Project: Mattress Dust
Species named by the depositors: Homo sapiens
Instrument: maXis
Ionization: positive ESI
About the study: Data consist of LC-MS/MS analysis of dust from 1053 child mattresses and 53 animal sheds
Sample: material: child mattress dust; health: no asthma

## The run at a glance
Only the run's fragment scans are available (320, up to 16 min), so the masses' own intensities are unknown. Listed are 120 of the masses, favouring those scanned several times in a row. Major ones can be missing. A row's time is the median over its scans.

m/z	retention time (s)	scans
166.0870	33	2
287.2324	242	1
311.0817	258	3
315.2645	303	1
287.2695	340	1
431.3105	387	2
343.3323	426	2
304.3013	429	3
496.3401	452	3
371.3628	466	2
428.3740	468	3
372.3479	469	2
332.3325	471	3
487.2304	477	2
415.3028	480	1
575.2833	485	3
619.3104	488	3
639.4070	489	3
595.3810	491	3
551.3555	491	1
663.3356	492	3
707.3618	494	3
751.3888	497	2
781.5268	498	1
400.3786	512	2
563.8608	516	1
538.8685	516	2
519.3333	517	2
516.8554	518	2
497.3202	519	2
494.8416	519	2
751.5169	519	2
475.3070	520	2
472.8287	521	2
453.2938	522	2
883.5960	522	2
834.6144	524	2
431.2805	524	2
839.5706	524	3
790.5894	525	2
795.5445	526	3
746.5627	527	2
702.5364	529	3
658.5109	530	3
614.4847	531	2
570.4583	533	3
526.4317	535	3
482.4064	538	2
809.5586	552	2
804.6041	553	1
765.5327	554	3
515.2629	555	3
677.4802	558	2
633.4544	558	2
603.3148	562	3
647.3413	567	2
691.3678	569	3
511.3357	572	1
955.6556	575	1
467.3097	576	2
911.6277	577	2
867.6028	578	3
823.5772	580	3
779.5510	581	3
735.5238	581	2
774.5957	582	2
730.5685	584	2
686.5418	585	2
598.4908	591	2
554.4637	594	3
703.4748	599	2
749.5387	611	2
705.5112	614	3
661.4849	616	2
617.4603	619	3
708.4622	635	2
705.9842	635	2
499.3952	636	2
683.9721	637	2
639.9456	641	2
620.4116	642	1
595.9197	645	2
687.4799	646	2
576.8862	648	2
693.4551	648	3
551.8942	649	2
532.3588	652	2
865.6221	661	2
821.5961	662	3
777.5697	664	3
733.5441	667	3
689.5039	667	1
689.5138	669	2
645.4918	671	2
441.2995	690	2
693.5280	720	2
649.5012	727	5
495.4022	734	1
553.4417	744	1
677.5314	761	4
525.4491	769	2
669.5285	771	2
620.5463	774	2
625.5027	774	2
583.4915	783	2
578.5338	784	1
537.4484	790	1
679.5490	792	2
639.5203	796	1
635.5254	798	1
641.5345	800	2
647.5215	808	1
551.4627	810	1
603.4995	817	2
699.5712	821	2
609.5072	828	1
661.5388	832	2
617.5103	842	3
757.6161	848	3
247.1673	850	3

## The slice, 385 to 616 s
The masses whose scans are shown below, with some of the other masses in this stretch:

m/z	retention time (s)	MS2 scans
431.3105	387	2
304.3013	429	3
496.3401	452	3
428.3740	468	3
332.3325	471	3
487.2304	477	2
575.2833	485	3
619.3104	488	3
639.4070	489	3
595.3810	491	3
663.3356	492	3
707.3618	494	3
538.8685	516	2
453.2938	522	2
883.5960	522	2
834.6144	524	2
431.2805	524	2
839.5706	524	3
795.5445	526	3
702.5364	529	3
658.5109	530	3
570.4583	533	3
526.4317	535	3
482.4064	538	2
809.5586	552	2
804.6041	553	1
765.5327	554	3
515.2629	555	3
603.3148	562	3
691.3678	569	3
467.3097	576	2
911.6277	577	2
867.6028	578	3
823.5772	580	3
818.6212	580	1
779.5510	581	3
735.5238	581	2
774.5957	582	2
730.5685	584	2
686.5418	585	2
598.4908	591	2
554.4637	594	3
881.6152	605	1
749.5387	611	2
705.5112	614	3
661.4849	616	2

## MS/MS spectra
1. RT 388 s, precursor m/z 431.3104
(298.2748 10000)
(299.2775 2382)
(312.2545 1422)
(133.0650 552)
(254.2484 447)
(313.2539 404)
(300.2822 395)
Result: [M+H]+ of C22H42N2O6; a weak lead is CCCCCCCCCCCCCC(=O)N(CCO)CCN(CC(=O)O)CC(=O)O or something close to it. (p = 0.68). Class: Carboxylic acids and derivatives.
Annotated peaks: 133.0650 C9H9O+ | 254.2484 C16H32NO+ loss of C6H11NO5 | 298.2748 C18H36NO2+ loss of C4H7NO4 | 312.2545 C18H34NO3+ loss of C4H9NO3

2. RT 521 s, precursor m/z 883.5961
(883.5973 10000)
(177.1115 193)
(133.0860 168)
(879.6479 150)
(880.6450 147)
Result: Tentative composition C43H88NaO16+. This ion alone may not settle the call. (p = 0.70).
Annotated peaks: 133.0860 C6H13O3+ | 177.1115 C8H17O4+ | 883.5973 C43H88NaO16+ (precursor)

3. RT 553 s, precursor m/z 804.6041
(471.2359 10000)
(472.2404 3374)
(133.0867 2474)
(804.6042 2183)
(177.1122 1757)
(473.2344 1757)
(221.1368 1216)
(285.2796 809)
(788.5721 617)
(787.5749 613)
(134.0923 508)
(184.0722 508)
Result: Likely formula C40H82O14 ([M+NH4]+, ion C40H86NO14+). Some main peaks are unassigned, so the spectrum may be mixed.

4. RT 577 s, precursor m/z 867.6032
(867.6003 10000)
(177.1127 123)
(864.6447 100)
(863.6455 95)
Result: Tentative composition C43H88NaO15+. This scan alone may not settle the call.

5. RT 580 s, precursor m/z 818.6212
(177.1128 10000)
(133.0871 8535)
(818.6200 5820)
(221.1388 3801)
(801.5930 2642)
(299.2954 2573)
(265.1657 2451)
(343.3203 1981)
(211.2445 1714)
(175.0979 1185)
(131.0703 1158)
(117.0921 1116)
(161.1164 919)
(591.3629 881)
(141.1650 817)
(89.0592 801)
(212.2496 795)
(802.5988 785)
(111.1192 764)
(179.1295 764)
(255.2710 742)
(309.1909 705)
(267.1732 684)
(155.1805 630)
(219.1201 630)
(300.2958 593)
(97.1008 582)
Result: [M+NH4]+ of C41H84O14; a weak lead is CCCCCCCCCCCCCCCOCCOCCOCCOCCOCCOCCOCCOCCOCCOCCOCCOCCOCCO or something close to it. (p = 0.50).
Annotated peaks: 89.0592 C4H9O2+ | 97.1008 C7H13+ | 117.0921 C6H13O2+ | 131.0703 C6H11O3+ | 133.0871 C6H13O3+ | 141.1650 C10H21+ | 155.1805 C11H23+ | 161.1164 C8H17O3+ | 175.0979 C8H15O4+ | 177.1128 C8H17O4+ | 219.1201 C10H19O5+ | 221.1388 C10H21O5+ | 255.2710 C17H35O+ | 265.1657 C12H25O6+ | 299.2954 C19H39O2+ | 309.1909 C14H29O7+ | 343.3203 C21H43O3+ | 591.3629 C26H55O14+ | 801.5930 C41H85O14+ loss of NH3 | 818.6200 C41H88NO14+ (precursor)
Structure candidates for C41H84O14 [M+NH4]+, most likely first: CCCCCCCCCCCCCCCOCCOCCOCCOCCOCCOCCOCCOCCOCCOCCOCCOCCOCCO: 0.38 | not listed: 0.62

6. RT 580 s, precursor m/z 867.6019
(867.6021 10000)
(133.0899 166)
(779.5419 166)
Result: Tentative composition C43H88NaO15+. This scan alone may not settle the call. (p = 0.78)

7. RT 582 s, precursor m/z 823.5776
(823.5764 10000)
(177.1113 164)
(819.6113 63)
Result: Comes out with scan 5, and together they fit one molecule, C41H84O14, as [M+NH4]+ there and [M+Na]+ here. So this ion is probably C41H84NaO14+.
Annotated peaks: 177.1113 C8H17O4+ | 823.5764 C41H84NaO14+ (precursor)

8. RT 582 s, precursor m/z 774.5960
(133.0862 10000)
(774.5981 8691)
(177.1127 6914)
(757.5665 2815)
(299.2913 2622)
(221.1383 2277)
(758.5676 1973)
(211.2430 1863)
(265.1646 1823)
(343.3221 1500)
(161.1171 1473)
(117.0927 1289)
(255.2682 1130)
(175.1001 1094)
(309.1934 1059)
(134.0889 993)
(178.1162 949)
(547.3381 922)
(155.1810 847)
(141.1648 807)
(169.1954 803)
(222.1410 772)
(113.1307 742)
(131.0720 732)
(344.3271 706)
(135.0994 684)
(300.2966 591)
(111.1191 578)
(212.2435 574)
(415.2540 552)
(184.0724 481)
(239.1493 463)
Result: [M+NH4]+ of C39H80O13; probably CCCCCCCCCCCCCCCOCCOCCOCCOCCOCCOCCOCCOCCOCCOCCOCCOCCO or a near isomer. (p = 0.72). Class: Organooxygen compounds.
Annotated peaks: 113.1307 C8H17+ | 117.0927 C6H13O2+ | 131.0720 C6H11O3+ | 133.0862 C6H13O3+ | 141.1648 C10H21+ | 155.1810 C11H23+ | 161.1171 C8H17O3+ | 169.1954 C12H25+ | 177.1127 C8H17O4+ | 211.2430 C15H31+ | 221.1383 C10H21O5+ | 239.1493 C10H23O6+ | 255.2682 C17H35O+ | 265.1646 C12H25O6+ | 299.2913 C19H39O2+ | 343.3221 C21H43O3+ | 415.2540 C18H39O10+ | 547.3381 C24H51O13+ | 757.5665 C39H81O13+ loss of NH3 | 758.5676 C38H80NO13+ loss of CH4 | 774.5981 C39H84NO13+ (precursor)

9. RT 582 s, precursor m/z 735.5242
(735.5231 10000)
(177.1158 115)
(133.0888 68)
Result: The ion is C37H76NaO12+. This ion alone may not settle the call.

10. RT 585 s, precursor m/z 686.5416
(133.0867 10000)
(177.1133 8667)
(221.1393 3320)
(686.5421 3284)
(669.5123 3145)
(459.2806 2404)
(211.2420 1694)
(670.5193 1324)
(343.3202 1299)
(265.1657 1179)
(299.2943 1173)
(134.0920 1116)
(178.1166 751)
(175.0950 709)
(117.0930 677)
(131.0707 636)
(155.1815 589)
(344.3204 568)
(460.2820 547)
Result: Likely formula C35H72O11 ([M+NH4]+, ion C35H76NO11+). (p = 0.89).
Annotated peaks: 131.0707 C6H11O3+ | 133.0867 C6H13O3+ | 175.0950 C8H15O4+ | 177.1133 C8H17O4+ | 211.2420 C15H31+ | 221.1393 C10H21O5+ | 265.1657 C12H25O6+ | 299.2943 C19H39O2+ | 343.3202 C21H43O3+ | 459.2806 C20H43O11+ | 669.5123 C35H73O11+ loss of NH3 | 686.5421 C35H76NO11+ (precursor)
Structure candidates for C35H72O11 [M+NH4]+, most likely first: CCCCCCCCCCCCCCCOCCOCCOCCOCCOCCOCCOCCOCCOCCOCCO: 0.52 | not listed: 0.48

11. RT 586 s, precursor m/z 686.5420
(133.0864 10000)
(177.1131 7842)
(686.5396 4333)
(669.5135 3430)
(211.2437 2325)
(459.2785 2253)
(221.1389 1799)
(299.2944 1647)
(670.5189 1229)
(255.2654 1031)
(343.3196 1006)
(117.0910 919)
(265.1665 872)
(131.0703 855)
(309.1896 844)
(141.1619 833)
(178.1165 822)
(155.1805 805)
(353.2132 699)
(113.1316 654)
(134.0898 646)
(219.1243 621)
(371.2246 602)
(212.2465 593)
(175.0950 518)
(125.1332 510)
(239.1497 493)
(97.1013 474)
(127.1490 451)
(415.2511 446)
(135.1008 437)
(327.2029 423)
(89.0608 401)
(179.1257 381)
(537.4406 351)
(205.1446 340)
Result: Likely formula C35H72O11 ([M+NH4]+, ion C35H76NO11+). This scan alone may not settle the call. (p = 0.77).
Annotated peaks: 89.0608 C4H9O2+ | 97.1013 C7H13+ | 113.1316 C8H17+ | 117.0910 C6H13O2+ | 125.1332 C9H17+ | 127.1490 C9H19+ | 131.0703 C6H11O3+ | 133.0864 C6H13O3+ | 135.1008 C6H15O3+ | 141.1619 C10H21+ | 155.1805 C11H23+ | 175.0950 C8H15O4+ | 177.1131 C8H17O4+ | 211.2437 C15H31+ | 219.1243 C10H19O5+ | 221.1389 C10H21O5+ | 239.1497 C10H23O6+ | 255.2654 C17H35O+ | 265.1665 C12H25O6+ | 299.2944 C19H39O2+ | 309.1896 C14H29O7+ | 327.2029 C14H31O8+ | 343.3196 C21H43O3+ | 415.2511 C18H39O10+ | 459.2785 C20H43O11+ | 669.5135 C35H73O11+ loss of NH3 | 686.5396 C35H76NO11+ (precursor)
Structure candidates for C35H72O11 [M+NH4]+, most likely first: CCCCCCCCCCCCCCCOCCOCCOCCOCCOCCOCCOCCOCCOCCOCCO: 0.33 | not listed: 0.67

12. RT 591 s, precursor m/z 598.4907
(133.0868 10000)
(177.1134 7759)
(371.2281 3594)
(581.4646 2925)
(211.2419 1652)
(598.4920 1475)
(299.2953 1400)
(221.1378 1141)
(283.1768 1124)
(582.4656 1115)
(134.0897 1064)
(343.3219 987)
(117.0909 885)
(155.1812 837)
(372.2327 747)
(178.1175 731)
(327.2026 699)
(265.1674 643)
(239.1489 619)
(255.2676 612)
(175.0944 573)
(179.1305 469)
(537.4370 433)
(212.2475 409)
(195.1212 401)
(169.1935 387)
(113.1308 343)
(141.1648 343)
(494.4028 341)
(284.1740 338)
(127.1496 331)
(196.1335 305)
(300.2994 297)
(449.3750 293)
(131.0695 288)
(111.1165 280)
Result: [M+NH4]+ of C31H64O9; a weak lead is CCCCCCCCCCCCCCCOCCOCCOCCOCCOCCOCCOCCOCCO or something close to it. (p = 0.51).
Annotated peaks: 117.0909 C6H13O2+ | 175.0944 C8H15O4+ | 195.1212 C8H19O5+ | 211.2419 C15H31+ | 239.1489 C10H23O6+ | 255.2676 C17H35O+ | 283.1768 C12H27O7+ | 299.2953 C19H39O2+ | 327.2026 C14H31O8+ | 371.2281 C16H35O9+ | 537.4370 C29H61O8+ loss of C2H7NO | 581.4646 C31H65O9+ loss of NH3 | 598.4920 C31H68NO9+ (precursor)
Structure candidates for C31H64O9 [M+NH4]+, most likely first: CCCCCCCCCCCCCCCOCCOCCOCCOCCOCCOCCOCCOCCO: 0.41 | not listed: 0.59

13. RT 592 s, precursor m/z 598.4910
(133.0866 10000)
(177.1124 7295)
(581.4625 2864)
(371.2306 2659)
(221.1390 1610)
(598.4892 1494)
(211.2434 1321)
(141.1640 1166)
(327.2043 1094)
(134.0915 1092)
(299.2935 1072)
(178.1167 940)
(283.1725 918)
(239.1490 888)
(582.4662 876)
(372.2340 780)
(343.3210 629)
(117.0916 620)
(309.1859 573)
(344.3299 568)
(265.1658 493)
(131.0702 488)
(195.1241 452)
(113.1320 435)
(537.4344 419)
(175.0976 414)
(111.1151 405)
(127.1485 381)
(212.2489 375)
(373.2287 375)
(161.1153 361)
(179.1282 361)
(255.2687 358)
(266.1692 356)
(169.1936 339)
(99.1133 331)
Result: [M+NH4]+ of C31H64O9; a weak lead is CCCCCCCCCCCCCCCOCCOCCOCCOCCOCCOCCOCCOCCO or something close to it. (p = 0.51).
Annotated peaks: 111.1151 C8H15+ | 113.1320 C8H17+ | 117.0916 C6H13O2+ | 131.0702 C6H11O3+ | 141.1640 C10H21+ | 175.0976 C8H15O4+ | 195.1241 C8H19O5+ | 211.2434 C15H31+ | 239.1490 C10H23O6+ | 265.1658 C12H25O6+ | 283.1725 C12H27O7+ | 299.2935 C19H39O2+ | 371.2306 C16H35O9+ | 537.4344 C29H61O8+ loss of C2H7NO | 581.4625 C31H65O9+ loss of NH3 | 598.4892 C31H68NO9+ (precursor)
Structure candidates for C31H64O9 [M+NH4]+, most likely first: CCCCCCCCCCCCCCCOCCOCCOCCOCCOCCOCCOCCOCCO: 0.41 | not listed: 0.59

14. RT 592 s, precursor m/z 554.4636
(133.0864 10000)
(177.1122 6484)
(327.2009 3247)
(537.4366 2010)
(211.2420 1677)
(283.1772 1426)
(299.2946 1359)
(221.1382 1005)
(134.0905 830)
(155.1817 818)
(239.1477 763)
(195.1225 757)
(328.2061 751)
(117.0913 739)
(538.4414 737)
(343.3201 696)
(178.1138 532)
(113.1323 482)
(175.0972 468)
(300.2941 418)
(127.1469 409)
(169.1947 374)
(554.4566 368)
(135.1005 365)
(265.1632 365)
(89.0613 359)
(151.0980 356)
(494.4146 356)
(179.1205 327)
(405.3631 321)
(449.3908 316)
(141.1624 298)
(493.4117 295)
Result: [M+NH4]+ of C29H60O8; a weak lead is CCCCCCCCCCCCCCCOCCOCCOCCOCCOCCOCCOCCO or something close to it. (p = 0.54). Class: Organooxygen compounds.
Annotated peaks: 113.1323 C8H17+ | 117.0913 C6H13O2+ | 127.1469 C9H19+ | 175.0972 C8H15O4+ | 195.1225 C8H19O5+ | 211.2420 C15H31+ | 239.1477 C10H23O6+ | 299.2946 C19H39O2+ | 327.2009 C14H31O8+ | 537.4366 C29H61O8+ loss of NH3 | 554.4566 C29H64NO8+ (precursor)

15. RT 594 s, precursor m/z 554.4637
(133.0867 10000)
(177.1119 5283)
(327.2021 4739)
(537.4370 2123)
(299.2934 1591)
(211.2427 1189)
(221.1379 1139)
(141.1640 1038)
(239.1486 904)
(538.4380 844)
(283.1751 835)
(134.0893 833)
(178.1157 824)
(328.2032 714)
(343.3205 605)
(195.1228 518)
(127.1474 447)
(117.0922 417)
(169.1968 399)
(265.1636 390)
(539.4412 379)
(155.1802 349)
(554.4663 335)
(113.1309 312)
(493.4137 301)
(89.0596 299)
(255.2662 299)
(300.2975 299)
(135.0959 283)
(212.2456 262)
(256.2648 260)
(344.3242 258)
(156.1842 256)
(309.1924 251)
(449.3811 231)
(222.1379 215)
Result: [M+NH4]+ of C29H60O8; a weak lead is CCCCCCCCCCCCCCCOCCOCCOCCOCCOCCOCCOCCO or something close to it. (p = 0.55).
Annotated peaks: 117.0922 C6H13O2+ | 127.1474 C9H19+ | 141.1640 C10H21+ | 195.1228 C8H19O5+ | 211.2427 C15H31+ | 239.1486 C10H23O6+ | 283.1751 C12H27O7+ | 299.2934 C19H39O2+ | 327.2021 C14H31O8+ | 537.4370 C29H61O8+ loss of NH3 | 554.4663 C29H64NO8+ (precursor)

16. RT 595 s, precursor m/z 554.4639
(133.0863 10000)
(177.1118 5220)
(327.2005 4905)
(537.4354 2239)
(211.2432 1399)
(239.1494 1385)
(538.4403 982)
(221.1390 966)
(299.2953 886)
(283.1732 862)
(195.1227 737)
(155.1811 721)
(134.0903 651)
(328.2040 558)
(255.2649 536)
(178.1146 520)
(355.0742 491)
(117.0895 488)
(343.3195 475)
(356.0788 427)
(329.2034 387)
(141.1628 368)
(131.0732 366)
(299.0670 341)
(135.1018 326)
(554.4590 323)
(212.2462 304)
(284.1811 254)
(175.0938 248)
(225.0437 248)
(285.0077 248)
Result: [M+NH4]+ of C29H60O8; a weak lead is CCCCCCCCCCCCCCCOCCOCCOCCOCCOCCOCCOCCO or something close to it. (p = 0.55).
Annotated peaks: 117.0895 C6H13O2+ | 155.1811 C11H23+ | 195.1227 C8H19O5+ | 211.2432 C15H31+ | 239.1494 C10H23O6+ | 283.1732 C12H27O7+ | 299.2953 C19H39O2+ | 327.2005 C14H31O8+ | 537.4354 C29H61O8+ loss of NH3 | 554.4590 C29H64NO8+ (precursor)

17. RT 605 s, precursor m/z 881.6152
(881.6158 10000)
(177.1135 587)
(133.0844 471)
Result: Likely formula C44H90O15 ([M+Na]+, ion C44H90NaO15+). This ion alone may not settle the call. (p = 0.84).
Annotated peaks: 133.0844 C6H13O3+ | 177.1135 C8H17O4+ | 881.6158 C44H90NaO15+ (precursor)

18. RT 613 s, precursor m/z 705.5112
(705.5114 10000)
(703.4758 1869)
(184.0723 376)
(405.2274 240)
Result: The ion is C36H74NaO11+. This ion alone may not settle the call.

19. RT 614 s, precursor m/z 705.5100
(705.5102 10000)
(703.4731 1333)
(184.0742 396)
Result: The ion is C36H74NaO11+. This ion alone may not settle the call.

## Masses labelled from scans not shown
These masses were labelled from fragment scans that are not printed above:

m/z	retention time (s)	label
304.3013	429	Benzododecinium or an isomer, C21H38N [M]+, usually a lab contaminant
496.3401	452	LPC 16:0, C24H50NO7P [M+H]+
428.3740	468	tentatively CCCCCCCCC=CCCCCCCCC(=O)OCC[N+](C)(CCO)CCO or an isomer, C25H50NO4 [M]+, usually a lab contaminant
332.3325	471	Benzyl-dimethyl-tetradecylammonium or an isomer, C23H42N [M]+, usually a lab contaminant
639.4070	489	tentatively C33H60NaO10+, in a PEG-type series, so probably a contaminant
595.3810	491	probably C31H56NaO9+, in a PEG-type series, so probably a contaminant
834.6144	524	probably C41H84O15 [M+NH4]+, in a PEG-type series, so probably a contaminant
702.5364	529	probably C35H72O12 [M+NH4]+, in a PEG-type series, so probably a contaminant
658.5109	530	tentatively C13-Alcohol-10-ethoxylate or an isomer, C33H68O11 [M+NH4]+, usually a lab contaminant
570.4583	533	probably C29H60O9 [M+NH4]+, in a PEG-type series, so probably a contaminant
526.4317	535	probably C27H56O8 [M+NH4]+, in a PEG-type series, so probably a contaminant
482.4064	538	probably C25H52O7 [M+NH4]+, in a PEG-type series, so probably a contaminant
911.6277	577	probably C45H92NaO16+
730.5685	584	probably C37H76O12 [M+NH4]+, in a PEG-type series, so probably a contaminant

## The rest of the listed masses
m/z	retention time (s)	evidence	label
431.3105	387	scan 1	tentatively CCCCCCCCCCCCCC(=O)N(CCO)CCN(CC(=O)O)CC(=O)O or an isomer, C22H42N2O6 [M+H]+, usually a lab contaminant
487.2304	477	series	probably a PEG-type polymer or detergent, one of a series 44.026 Da apart in neutral mass
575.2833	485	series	probably a PEG-type polymer or detergent, one of a series 44.026 Da apart in neutral mass
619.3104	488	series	probably a PEG-type polymer or detergent, one of a series 44.026 Da apart in neutral mass
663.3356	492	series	probably a PEG-type polymer or detergent, one of a series 44.026 Da apart in neutral mass
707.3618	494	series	probably a PEG-type polymer or detergent, one of a series 44.026 Da apart in neutral mass
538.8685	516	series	probably a PEG-type polymer or detergent, one of a series 44.026 Da apart in neutral mass
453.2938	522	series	probably a PEG-type polymer or detergent, one of a series 44.026 Da apart in neutral mass
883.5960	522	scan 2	tentatively C43H88NaO16+, in a PEG-type series, so probably a contaminant
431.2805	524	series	probably a PEG-type polymer or detergent, one of a series 44.026 Da apart in neutral mass
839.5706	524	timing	probably [M+Na]+ of the molecule that gives 834.6144 (C41H84O15), in a PEG-type series, so probably a contaminant
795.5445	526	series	probably a PEG-type polymer or detergent, one of a series 44.026 Da apart in neutral mass
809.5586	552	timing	probably [M+Na]+ of the molecule that gives 804.6041 (C40H82O14)
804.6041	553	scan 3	probably C40H82O14 [M+NH4]+ (the spectrum may be mixed)
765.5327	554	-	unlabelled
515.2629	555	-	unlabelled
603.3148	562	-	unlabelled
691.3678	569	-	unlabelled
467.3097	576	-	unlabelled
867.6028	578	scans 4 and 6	tentatively C43H88NaO15+
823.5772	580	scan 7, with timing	probably [M+Na]+ of the molecule that gives 818.6212 (C41H84O14), usually a lab contaminant
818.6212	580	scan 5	tentatively CCCCCCCCCCCCCCCOCCOCCOCCOCCOCCOCCOCCOCCOCCOCCOCCOCCOCCO or an isomer, C41H84O14 [M+NH4]+, usually a lab contaminant
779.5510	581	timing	probably [M+Na]+ of the molecule that gives 774.5957 (C39H80O13), usually a lab contaminant
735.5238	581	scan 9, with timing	probably [M+Na]+ of the molecule that gives 730.5685 (C37H76O12), in a PEG-type series, so probably a contaminant
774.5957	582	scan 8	likely CCCCCCCCCCCCCCCOCCOCCOCCOCCOCCOCCOCCOCCOCCOCCOCCOCCO or an isomer, C39H80O13 [M+NH4]+, usually a lab contaminant
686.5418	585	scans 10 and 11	probably C35H72O11 [M+NH4]+, in a PEG-type series, so probably a contaminant
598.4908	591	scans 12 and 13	tentatively CCCCCCCCCCCCCCCOCCOCCOCCOCCOCCOCCOCCOCCO or an isomer, C31H64O9 [M+NH4]+, usually a lab contaminant
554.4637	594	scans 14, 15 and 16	tentatively CCCCCCCCCCCCCCCOCCOCCOCCOCCOCCOCCOCCO or an isomer, C29H60O8 [M+NH4]+, usually a lab contaminant
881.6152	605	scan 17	probably C44H90O15 [M+Na]+
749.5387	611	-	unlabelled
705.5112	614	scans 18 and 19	probably C36H74NaO11+
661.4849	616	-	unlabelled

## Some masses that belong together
- At 524 s, 2 masses probably come from one molecule, C41H84O15, in a PEG-type series, so probably a contaminant: 834.6144 [M+NH4]+ and 839.5706 [M+Na]+.
- At 553 s, 2 masses probably come from one molecule, C40H82O14: 804.6041 [M+NH4]+ and 809.5586 [M+Na]+.
- At 580 s, 2 masses probably come from one molecule, tentatively CCCCCCCCCCCCCCCOCCOCCOCCOCCOCCOCCOCCOCCOCCOCCOCCOCCOCCO or an isomer (C41H84O14), usually a lab contaminant: 818.6212 [M+NH4]+ and 823.5772 [M+Na]+.
- At 582 s, 2 masses probably come from one molecule, likely CCCCCCCCCCCCCCCOCCOCCOCCOCCOCCOCCOCCOCCOCCOCCOCCOCCO or an isomer (C39H80O13), usually a lab contaminant: 774.5957 [M+NH4]+ and 779.5510 [M+Na]+.
- At 584 s, 2 masses probably come from one molecule, C37H76O12, in a PEG-type series, so probably a contaminant: 730.5685 [M+NH4]+ and 735.5238 [M+Na]+.